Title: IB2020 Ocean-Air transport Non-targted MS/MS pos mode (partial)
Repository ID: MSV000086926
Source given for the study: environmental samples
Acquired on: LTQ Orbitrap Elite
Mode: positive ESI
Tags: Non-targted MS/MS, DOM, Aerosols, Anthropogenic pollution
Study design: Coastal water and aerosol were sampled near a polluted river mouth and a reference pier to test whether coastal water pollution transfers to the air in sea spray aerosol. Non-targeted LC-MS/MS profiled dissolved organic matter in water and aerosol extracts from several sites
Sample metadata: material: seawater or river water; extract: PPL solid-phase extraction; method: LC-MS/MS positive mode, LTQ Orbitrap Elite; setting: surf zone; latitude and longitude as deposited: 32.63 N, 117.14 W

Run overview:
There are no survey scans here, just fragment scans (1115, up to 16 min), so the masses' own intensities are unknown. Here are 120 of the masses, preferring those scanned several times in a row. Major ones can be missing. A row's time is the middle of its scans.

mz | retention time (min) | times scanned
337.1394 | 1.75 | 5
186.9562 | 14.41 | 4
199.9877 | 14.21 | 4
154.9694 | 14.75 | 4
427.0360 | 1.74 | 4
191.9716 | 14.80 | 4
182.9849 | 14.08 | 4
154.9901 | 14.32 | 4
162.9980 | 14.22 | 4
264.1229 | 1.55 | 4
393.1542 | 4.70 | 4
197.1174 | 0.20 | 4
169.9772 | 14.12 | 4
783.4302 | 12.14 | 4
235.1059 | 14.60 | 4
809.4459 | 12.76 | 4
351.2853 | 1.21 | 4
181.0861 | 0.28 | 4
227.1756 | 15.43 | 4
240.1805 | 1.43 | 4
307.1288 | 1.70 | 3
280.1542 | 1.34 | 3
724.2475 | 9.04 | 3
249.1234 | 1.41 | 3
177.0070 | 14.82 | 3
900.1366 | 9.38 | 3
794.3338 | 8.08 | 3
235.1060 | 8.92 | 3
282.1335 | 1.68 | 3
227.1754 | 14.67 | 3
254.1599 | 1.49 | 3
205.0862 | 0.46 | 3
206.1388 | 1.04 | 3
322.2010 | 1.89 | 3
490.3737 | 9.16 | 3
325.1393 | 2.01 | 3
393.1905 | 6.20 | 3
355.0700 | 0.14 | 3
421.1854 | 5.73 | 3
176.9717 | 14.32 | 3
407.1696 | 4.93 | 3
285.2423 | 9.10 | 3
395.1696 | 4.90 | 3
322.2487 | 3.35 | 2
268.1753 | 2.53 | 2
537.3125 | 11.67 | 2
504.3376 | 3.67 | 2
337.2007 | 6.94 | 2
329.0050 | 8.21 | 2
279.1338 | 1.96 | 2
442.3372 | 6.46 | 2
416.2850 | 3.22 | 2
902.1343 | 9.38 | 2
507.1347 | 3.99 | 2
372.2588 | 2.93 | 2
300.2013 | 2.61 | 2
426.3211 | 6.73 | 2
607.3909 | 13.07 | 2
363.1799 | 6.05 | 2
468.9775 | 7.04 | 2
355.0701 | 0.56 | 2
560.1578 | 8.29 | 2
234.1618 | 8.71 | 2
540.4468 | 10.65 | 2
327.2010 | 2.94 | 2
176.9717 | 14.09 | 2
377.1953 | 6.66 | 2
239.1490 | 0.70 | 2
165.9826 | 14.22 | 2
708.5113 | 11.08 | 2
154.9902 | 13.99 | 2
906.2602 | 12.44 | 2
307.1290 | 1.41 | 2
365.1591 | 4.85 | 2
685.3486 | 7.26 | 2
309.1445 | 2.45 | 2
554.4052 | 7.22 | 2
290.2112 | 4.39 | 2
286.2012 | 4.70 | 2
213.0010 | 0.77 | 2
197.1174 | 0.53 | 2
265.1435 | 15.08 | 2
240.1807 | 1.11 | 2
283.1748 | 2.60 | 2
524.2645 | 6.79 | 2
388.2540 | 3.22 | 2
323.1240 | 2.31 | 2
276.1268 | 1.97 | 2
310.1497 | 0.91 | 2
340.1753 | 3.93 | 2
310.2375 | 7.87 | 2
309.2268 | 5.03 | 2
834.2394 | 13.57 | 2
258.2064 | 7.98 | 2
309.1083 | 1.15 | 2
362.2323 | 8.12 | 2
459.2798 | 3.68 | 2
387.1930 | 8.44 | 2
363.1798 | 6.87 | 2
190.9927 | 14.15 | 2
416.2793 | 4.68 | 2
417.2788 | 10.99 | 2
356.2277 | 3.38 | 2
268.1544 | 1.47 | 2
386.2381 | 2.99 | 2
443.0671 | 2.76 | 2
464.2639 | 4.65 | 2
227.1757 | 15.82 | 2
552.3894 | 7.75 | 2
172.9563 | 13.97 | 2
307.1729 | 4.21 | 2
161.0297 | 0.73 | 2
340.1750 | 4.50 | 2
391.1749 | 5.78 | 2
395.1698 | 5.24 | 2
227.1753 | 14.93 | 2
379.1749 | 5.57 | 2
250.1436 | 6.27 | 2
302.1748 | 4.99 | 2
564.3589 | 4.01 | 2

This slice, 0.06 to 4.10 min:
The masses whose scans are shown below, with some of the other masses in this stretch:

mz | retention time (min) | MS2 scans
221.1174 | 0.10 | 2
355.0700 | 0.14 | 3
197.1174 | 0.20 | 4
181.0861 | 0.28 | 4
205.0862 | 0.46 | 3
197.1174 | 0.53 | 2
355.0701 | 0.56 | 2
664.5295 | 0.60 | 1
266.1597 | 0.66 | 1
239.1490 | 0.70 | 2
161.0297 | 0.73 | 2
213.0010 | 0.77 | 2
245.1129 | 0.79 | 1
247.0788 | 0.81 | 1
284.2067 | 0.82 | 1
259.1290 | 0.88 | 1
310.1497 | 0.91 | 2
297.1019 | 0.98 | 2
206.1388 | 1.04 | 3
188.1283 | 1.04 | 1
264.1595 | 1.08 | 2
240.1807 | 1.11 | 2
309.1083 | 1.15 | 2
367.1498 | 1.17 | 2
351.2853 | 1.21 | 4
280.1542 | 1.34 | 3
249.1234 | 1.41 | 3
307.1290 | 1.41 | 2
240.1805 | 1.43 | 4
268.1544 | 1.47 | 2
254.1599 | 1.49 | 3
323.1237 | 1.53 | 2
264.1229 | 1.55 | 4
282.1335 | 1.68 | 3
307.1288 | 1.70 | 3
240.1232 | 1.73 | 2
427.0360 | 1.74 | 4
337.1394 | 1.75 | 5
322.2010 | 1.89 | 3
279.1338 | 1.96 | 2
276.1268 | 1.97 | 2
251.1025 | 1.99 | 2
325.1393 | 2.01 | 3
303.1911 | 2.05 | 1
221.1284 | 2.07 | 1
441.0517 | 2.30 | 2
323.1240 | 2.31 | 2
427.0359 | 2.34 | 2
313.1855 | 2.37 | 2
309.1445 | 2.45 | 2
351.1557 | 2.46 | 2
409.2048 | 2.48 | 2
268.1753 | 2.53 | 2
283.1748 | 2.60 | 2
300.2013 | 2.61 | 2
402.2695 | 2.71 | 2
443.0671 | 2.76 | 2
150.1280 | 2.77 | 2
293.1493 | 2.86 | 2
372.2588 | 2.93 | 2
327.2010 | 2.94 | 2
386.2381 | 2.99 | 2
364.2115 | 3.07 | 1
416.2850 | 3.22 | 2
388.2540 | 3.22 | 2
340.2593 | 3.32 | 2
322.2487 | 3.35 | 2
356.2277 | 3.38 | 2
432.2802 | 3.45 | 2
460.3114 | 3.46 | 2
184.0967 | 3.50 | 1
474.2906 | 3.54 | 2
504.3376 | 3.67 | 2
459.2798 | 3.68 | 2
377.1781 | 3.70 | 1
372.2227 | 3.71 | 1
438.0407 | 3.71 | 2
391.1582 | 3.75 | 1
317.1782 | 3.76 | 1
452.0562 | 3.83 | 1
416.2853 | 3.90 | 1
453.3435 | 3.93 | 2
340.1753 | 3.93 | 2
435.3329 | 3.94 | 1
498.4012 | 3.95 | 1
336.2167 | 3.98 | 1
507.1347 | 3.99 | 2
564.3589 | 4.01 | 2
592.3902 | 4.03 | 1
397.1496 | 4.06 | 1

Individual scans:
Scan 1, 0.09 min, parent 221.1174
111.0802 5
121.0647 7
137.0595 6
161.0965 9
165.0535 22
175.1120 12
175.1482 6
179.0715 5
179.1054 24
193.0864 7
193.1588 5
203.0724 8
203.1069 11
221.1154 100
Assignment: Ion C13H17O3+, likely [M+H]+ of C13H16O3; structure open. A better scan would help confirm this. Confidence 0.80.
Assigned peaks:
- 111.0802 C7H11O+
- 121.0647 C8H9O+
- 137.0595 C8H9O2+
- 165.0535 C9H9O3+
- 175.1120 C12H15O+
- 179.1054 C11H15O2+
- 221.1154 precursor

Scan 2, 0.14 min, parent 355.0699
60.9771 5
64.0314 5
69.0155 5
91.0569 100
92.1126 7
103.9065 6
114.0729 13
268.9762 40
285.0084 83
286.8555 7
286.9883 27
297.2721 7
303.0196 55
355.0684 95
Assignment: Likely siloxane background ion. A better scan would help confirm this. Confidence 0.93.

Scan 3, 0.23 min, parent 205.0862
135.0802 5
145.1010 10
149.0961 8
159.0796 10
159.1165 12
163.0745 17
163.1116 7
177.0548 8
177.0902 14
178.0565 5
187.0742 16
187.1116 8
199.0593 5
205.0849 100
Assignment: Ion formula probably C12H13O3+. Confidence 0.84.
Assigned peaks:
- 135.0802 C9H11O+
- 149.0961 C10H13O+
- 159.0796 C11H11O+
- 163.0745 C10H11O2+
- 177.0548 C10H9O3+
- 177.0902 C11H13O2+
- 187.0742 C12H11O2+
- 205.0849 precursor

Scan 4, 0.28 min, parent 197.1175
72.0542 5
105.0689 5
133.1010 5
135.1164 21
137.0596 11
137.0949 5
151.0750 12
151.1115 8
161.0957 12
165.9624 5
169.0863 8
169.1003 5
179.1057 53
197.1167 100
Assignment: Tentatively Loliolide, CC1(C)CC(O)CC2(C)OC(=O)C=C12 (C11H16O3, [M+H]+). Confidence 0.58.
Candidates for C11H16O3 [M+H]+, with the chance of each:
- Loliolide, CC1(C)CC(O)CC2(C)OC(=O)C=C12 (0.58)
- other (0.42)
Assigned peaks:
- 105.0689 C8H9+
- 133.1010 C10H13+
- 135.1164 C10H15+
- 137.0596 C8H9O2+
- 137.0949 C9H13O+
- 151.0750 C9H11O2+
- 151.1115 C10H15O+
- 161.0957 C11H13O+
- 179.1057 C11H15O2+
- 197.1167 precursor

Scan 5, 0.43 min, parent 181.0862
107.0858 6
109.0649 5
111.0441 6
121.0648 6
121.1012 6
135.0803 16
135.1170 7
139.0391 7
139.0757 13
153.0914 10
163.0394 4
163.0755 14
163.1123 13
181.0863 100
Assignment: Ion C10H13O3+, likely [M+H]+ of C10H12O3; structure open. Confidence 0.83.
Candidates for C10H12O3 [M+H]+, with the chance of each:
- COc1ccc(CCC(=O)O)cc1 (0.11)
- other (0.89)
Assigned peaks:
- 107.0858 C8H11+
- 109.0649 C7H9O+
- 111.0441 C6H7O2+
- 121.0648 C8H9O+
- 135.0803 C9H11O+
- 139.0391 C7H7O3+
- 139.0757 C8H11O2+
- 153.0914 C9H13O2+
- 163.0755 C10H11O2+
- 181.0863 precursor

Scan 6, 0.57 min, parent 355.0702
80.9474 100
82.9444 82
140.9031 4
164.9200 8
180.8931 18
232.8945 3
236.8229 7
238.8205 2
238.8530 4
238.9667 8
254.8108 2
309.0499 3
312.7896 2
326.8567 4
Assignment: Likely inorganic or metal-containing ion. Confidence 0.80.

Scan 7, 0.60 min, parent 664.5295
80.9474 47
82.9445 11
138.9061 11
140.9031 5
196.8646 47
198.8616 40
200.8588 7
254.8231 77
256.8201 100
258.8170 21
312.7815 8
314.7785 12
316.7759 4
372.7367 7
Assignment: Likely inorganic or metal-containing ion. Confidence 0.80.

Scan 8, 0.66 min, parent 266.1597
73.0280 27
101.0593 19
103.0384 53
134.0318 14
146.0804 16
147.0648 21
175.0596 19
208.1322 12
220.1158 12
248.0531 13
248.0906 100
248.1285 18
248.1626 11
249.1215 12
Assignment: Small ions: 147.0648 C6H11O4+, 146.0804 C6H12NO3+, 103.0384 C4H7O3+, 101.0593 C5H9O2+, 73.0280 C3H5O2+. Formula: undetermined. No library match.

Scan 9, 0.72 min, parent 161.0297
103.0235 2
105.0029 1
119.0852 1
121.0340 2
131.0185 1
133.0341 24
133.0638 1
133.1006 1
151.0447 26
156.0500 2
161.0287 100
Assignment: Reads as magnesium adduct ion (MgC4H9O5+). A better scan would help confirm this. Confidence 0.92.

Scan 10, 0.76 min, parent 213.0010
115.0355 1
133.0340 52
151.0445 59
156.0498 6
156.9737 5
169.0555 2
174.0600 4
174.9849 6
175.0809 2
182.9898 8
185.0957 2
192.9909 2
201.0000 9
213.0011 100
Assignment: Mass differences fit CH2O to 182.9898, HPO3 to 133.0340. Formula: undetermined. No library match.

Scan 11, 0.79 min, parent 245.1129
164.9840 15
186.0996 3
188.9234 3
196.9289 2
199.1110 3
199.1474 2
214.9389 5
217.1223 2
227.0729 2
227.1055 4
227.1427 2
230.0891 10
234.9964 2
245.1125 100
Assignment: The ion is C10H17N2O5+. A better scan would help confirm this.

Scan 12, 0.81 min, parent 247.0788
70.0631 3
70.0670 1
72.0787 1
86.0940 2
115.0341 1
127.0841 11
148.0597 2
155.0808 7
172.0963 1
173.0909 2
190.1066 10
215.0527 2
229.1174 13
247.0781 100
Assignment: Mass differences fit CH4O to 215.0527. Small ions: 173.0909 C7H13N2O3+, 155.0808 C7H11N2O2+. Formula: undetermined. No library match.

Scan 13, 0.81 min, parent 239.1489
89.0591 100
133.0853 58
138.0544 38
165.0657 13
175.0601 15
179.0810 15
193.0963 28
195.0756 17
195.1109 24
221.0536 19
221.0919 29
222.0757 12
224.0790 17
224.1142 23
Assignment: Ion C10H23O6+, likely [M+H]+ of C10H22O6; structure open.

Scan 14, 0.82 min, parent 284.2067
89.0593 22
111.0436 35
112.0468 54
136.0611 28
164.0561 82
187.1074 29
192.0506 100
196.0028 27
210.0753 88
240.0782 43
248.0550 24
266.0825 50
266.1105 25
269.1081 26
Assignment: The ion is C12H30NO6+. A better scan would help confirm this.

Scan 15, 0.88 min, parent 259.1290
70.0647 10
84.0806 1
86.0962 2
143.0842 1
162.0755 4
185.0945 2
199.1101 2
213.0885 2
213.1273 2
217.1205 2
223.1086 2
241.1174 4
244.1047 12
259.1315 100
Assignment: Mass differences fit H2O to 241.1174. Ranked ion formulas (unconfirmed): C11H19N2O5+ 0.84. The first would be C11H18N2O5 as [M+H]+. Assuming C11H19N2O5+: fragment formulas: 241.1174 C11H17N2O4+, 162.0755 C6H12NO4+, 86.0962 C5H12N+, 84.0806 C5H10N+, 70.0647 C4H8N+. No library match.

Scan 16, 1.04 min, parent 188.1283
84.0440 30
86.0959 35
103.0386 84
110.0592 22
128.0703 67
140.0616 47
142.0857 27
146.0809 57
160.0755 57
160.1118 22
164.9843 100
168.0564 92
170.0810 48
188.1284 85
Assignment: Ion formula probably C9H18NO3+.

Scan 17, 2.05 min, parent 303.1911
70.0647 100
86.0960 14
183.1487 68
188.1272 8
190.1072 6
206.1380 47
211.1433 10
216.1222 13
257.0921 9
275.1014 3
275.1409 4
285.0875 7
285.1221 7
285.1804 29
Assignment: Ion C14H27N2O5+, likely [M+H]+ of C14H26N2O5; structure open. Confidence 0.98. Class: Carboxylic acids and derivatives.
Candidates for C14H26N2O5 [M+H]+, with the chance of each:
- CCC(C)C(NC(=O)C1CCCN1)C(=O)OCC(O)CO (in silico) (0.16)
- other (0.84)
Assigned peaks:
- 70.0647 C4H8N+
- 86.0960 C5H12N+
- 183.1487 C10H19N2O+
- 188.1272 C9H18NO3+
- 190.1072 C8H16NO4+
- 206.1380 C9H20NO4+
- 211.1433 C11H19N2O2+
- 216.1222 C10H18NO4+
- 285.1804 C14H25N2O4+

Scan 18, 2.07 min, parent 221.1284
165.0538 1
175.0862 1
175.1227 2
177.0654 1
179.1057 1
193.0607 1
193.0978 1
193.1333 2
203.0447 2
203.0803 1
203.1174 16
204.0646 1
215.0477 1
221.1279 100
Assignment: Ion C12H17N2O2+, likely [M+H]+ of C12H16N2O2; structure open. Confidence 0.76.
Candidates for C12H16N2O2 [M+H]+, with the chance of each:
- 4-(5,6,7,8-tetrahydro-1,8-naphthyridin-2-yl)butanoic acid, O=C(O)CCCc1ccc2c(n1)NCCC2 (0.15)
- other (0.85)
Assigned peaks:
- 175.0862 C10H11N2O+
- 175.1227 C11H15N2+
- 177.0654 C9H9N2O2+
- 179.1057 C11H15O2+
- 193.1333 C11H17N2O+
- 203.1174 C12H15N2O+
- 221.1279 precursor

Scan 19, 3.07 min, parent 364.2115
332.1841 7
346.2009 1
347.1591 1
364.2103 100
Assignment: The ion is C20H30NO5+. Confidence 0.98.
Assigned peaks:
- 332.1841 C19H26NO4+
- 346.2009 C20H28NO4+
- 364.2103 precursor

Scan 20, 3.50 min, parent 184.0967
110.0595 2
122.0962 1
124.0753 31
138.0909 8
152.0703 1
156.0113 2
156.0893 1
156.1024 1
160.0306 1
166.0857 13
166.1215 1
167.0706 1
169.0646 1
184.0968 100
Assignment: Ion C9H14NO3+, likely [M+H]+ of C9H13NO3; structure open. Confidence 0.90.
Candidates for C9H13NO3 [M+H]+, with the chance of each:
- CC1(C)OC(=O)C2C(=O)NCCC21 (0.07)
- O=C(O)CC12CCCN1C(=O)CC2 (in silico) (0.04)
- other (0.89)
Assigned peaks:
- 110.0595 C6H8NO+
- 122.0962 C8H12N+
- 124.0753 C7H10NO+
- 138.0909 C8H12NO+
- 152.0703 C8H10NO2+
- 166.0857 C9H12NO2+
- 184.0968 precursor

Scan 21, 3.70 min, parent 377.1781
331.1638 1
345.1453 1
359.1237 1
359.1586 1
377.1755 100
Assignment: The ion is C15H30NaO9+. This ion alone may not settle the call.

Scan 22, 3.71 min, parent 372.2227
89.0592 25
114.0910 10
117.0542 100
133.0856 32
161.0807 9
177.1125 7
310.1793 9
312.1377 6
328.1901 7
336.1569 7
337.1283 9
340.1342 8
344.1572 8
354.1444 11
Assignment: Small ions: 133.0856 C6H13O3+, 117.0542 C5H9O3+, 114.0910 C6H12NO+, 89.0592 C4H9O2+. Possible markers: 133.0856 (polyethylene glycol unit), 89.0592 (polyethylene glycol unit). Ranked ion formulas (unconfirmed): C15H34NO9+ 0.38. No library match.

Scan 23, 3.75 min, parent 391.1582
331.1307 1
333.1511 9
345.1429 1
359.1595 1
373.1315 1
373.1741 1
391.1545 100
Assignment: Ion C15H28NaO10+, likely [M+Na]+ of C15H28O10; structure open. A better scan would help confirm this. Confidence 0.80.
Candidates for C15H28O10 [M+Na]+, with the chance of each:
- COC(=O)COCCOCCOCCOCCOCCOCC(=O)O (0.31)
- other (0.69)
Assigned peaks:
- 333.1511 C13H26NaO8+
- 391.1545 precursor

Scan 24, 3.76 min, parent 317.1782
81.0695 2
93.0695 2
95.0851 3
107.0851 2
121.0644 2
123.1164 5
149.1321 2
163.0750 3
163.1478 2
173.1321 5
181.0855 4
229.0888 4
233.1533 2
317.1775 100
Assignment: Ion formula probably C16H29O4S+. This ion alone may not settle the call. Confidence 0.73.
Assigned peaks:
- 81.0695 C6H9+
- 93.0695 C7H9+
- 95.0851 C7H11+
- 107.0851 C8H11+
- 121.0644 C8H9O+
- 123.1164 C9H15+
- 149.1321 C11H17+
- 163.0750 C10H11O2+
- 163.1478 C12H19+
- 173.1321 C13H17+
- 181.0855 C10H13O3+
- 229.0888 C11H17O3S+
- 233.1533 C15H21O2+
- 317.1775 precursor

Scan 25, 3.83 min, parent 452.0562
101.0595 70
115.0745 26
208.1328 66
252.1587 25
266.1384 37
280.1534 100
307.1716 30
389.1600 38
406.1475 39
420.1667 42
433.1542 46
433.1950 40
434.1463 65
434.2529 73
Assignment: Small ions: 115.0745 C6H11O2+, 101.0595 C5H9O2+. Formula: undetermined. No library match.

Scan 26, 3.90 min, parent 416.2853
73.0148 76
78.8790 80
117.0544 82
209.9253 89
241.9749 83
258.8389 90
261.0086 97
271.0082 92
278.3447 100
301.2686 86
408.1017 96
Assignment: Ion formula probably C18H42NO9+. A better scan would help confirm this.

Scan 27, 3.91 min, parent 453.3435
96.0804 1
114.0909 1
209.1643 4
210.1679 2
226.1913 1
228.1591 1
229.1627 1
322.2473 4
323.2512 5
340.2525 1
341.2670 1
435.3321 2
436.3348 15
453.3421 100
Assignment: Ion formula probably C24H45N4O4+.

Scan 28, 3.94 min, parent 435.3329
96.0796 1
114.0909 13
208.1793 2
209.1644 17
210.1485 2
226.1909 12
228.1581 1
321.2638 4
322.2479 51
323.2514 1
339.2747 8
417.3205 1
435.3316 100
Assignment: Ion formula probably C24H43N4O3+. Confidence 0.57.
Assigned peaks:
- 114.0909 C6H12NO+
- 208.1793 C12H22N3+
- 209.1644 C12H21N2O+
- 226.1909 C12H24N3O+
- 321.2638 C18H33N4O+
- 322.2479 C18H32N3O2+
- 339.2747 C18H35N4O2+
- 435.3316 precursor

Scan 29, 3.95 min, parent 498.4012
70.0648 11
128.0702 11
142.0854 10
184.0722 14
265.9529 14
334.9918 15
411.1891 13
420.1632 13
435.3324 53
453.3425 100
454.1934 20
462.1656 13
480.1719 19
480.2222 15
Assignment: Mass differences fit C2H7N to 453.3425. Small ions: 142.0854 C7H12NO2+, 128.0702 C6H10NO2+, 70.0648 C4H8N+. Formula: undetermined. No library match.

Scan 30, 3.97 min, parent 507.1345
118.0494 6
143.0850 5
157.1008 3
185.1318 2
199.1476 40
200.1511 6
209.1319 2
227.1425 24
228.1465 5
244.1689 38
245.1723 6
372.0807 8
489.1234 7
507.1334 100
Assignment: Mass differences fit H2O to 489.1234. Small ions: 157.1008 C12H13+, 143.0850 C11H11+, 118.0494 C4H8NO3+. Formula: undetermined. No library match.

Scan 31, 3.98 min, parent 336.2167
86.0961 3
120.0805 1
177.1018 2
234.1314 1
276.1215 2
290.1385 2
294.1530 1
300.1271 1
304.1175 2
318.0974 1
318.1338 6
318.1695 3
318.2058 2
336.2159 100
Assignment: Reads as calcium adduct ion (CaC13H34N3O4+). Confidence 0.58.

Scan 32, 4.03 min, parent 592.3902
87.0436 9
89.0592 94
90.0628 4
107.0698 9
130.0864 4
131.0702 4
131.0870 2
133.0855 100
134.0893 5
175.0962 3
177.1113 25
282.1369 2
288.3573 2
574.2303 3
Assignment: Ion C26H58NO13+, likely [M+NH4]+ of C26H54O13; structure open. Confidence 0.76. Class: Organooxygen compounds.
Candidates for C26H54O13 [M+NH4]+, with the chance of each:
- CCOCCOCCOCCOCCOCCOCCOCCOCCOCCOCCOCCOCCO (0.43)
- OCCOCCOCCOCCOCCOCCCCOCCOCCOCCOCCOCCOCCO (0.05)
- other (0.52)
Assigned peaks:
- 87.0436 C4H7O2+
- 89.0592 C4H9O2+
- 107.0698 C4H11O3+
- 131.0702 C6H11O3+
- 133.0855 C6H13O3+
- 177.1113 C8H17O4+

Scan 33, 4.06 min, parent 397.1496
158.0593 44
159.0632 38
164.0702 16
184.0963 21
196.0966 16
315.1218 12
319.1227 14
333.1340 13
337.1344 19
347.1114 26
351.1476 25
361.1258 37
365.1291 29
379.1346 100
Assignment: Formula: undetermined. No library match.

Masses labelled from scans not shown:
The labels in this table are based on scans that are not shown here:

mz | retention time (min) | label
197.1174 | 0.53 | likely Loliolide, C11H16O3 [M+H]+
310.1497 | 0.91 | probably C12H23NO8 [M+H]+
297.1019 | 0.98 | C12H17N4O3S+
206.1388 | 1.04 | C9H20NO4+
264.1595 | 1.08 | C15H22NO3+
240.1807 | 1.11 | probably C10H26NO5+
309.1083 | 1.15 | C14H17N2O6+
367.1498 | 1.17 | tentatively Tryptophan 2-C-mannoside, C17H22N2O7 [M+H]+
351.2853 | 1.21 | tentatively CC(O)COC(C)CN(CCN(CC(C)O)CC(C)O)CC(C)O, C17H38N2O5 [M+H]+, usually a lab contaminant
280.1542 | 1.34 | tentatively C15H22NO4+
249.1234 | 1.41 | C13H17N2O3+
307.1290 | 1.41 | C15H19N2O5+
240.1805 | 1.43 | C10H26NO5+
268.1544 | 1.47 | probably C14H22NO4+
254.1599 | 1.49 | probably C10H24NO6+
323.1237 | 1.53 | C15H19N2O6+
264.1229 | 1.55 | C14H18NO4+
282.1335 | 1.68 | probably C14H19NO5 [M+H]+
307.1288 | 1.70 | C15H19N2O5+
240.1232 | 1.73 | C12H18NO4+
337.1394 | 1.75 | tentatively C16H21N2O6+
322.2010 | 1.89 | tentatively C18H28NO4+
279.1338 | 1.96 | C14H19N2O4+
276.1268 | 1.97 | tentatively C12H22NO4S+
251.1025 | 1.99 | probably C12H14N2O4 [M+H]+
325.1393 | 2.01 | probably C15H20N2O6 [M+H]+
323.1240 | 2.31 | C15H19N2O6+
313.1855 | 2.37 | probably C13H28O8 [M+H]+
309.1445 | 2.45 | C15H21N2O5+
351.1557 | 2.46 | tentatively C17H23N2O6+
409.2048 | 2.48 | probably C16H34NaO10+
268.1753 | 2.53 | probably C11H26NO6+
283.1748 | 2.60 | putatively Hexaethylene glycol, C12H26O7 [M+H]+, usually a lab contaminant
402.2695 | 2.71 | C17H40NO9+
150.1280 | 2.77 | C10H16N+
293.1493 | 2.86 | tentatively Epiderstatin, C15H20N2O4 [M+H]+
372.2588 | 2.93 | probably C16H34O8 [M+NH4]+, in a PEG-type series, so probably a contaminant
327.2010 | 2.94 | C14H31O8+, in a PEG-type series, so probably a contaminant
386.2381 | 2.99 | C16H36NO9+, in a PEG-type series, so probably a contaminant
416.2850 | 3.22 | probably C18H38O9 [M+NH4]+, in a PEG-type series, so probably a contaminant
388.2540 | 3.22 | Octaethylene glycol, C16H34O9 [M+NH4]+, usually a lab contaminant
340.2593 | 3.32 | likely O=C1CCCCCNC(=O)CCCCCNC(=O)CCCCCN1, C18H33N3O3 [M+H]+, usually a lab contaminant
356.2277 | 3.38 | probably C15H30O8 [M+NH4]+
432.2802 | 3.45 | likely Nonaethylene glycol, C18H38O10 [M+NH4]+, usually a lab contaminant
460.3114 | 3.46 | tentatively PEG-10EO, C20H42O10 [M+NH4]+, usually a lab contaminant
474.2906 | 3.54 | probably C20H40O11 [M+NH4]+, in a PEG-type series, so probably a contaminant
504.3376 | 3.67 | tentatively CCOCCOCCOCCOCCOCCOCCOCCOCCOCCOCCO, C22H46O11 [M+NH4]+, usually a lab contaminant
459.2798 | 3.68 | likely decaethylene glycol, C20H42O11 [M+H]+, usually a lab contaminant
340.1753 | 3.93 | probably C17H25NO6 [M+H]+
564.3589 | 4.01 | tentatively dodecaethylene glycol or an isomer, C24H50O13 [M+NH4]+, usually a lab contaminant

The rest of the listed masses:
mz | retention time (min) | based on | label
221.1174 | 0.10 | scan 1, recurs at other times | probably C13H16O3 [M+H]+ (perhaps background, or a peak's tail)
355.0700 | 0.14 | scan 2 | probably a siloxane background ion
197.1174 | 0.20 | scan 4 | tentatively Loliolide, C11H16O3 [M+H]+
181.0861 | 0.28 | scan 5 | probably C10H12O3 [M+H]+
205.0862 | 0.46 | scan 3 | tentatively C12H13O3+
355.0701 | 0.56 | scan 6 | probably an inorganic or metal-containing ion
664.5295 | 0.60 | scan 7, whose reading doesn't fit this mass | no label
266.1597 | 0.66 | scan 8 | no label
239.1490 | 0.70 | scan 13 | probably C10H22O6 [M+H]+
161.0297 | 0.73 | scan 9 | probably a magnesium adduct ion
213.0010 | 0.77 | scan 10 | no label
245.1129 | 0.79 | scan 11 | probably C10H17N2O5+
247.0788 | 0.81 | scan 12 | no label
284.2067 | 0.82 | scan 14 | probably C12H30NO6+
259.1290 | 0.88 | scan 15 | no label
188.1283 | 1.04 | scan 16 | tentatively C9H18NO3+
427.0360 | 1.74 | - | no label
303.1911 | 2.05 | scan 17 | probably C14H26N2O5 [M+H]+
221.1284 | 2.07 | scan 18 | probably C12H16N2O2 [M+H]+
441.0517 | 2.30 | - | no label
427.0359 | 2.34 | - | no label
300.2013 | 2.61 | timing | probably [M+NH4]+ of the molecule that gives 283.1748 (putatively Hexaethylene glycol), usually a lab contaminant
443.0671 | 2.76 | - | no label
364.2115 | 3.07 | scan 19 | C20H30NO5+
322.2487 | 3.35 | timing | probably [M+H-H2O]+ of the molecule that gives 340.2593 (likely O=C1CCCCCNC(=O)CCCCCNC(=O)CCCCCN1), usually a lab contaminant
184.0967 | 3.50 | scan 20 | probably C9H13NO3 [M+H]+
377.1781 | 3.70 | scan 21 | probably C15H30NaO9+
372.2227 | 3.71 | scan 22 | no label
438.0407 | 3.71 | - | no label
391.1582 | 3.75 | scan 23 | probably C15H28O10 [M+Na]+
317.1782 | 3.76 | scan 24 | tentatively C16H29O4S+
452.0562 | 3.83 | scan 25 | no label
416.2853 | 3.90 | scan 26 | tentatively C18H42NO9+, in a PEG-type series, so probably a contaminant
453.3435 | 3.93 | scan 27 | tentatively C24H45N4O4+
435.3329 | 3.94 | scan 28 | tentatively C24H43N4O3+
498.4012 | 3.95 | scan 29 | no label
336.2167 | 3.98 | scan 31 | probably a calcium adduct ion
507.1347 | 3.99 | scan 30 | no label
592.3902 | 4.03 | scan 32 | probably C26H54O13 [M+NH4]+, in a PEG-type series, so probably a contaminant
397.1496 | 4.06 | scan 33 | no label

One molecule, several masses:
- At 2.60 min, 2 masses probably come from one molecule, putatively Hexaethylene glycol (C12H26O7), usually a lab contaminant: 283.1748 [M+H]+ and 300.2013 [M+NH4]+.
- At 3.32 min, 2 masses probably come from one molecule, likely O=C1CCCCCNC(=O)CCCCCNC(=O)CCCCCN1 (C18H33N3O3), usually a lab contaminant: 340.2593 [M+H]+ and 322.2487 [M+H-H2O]+.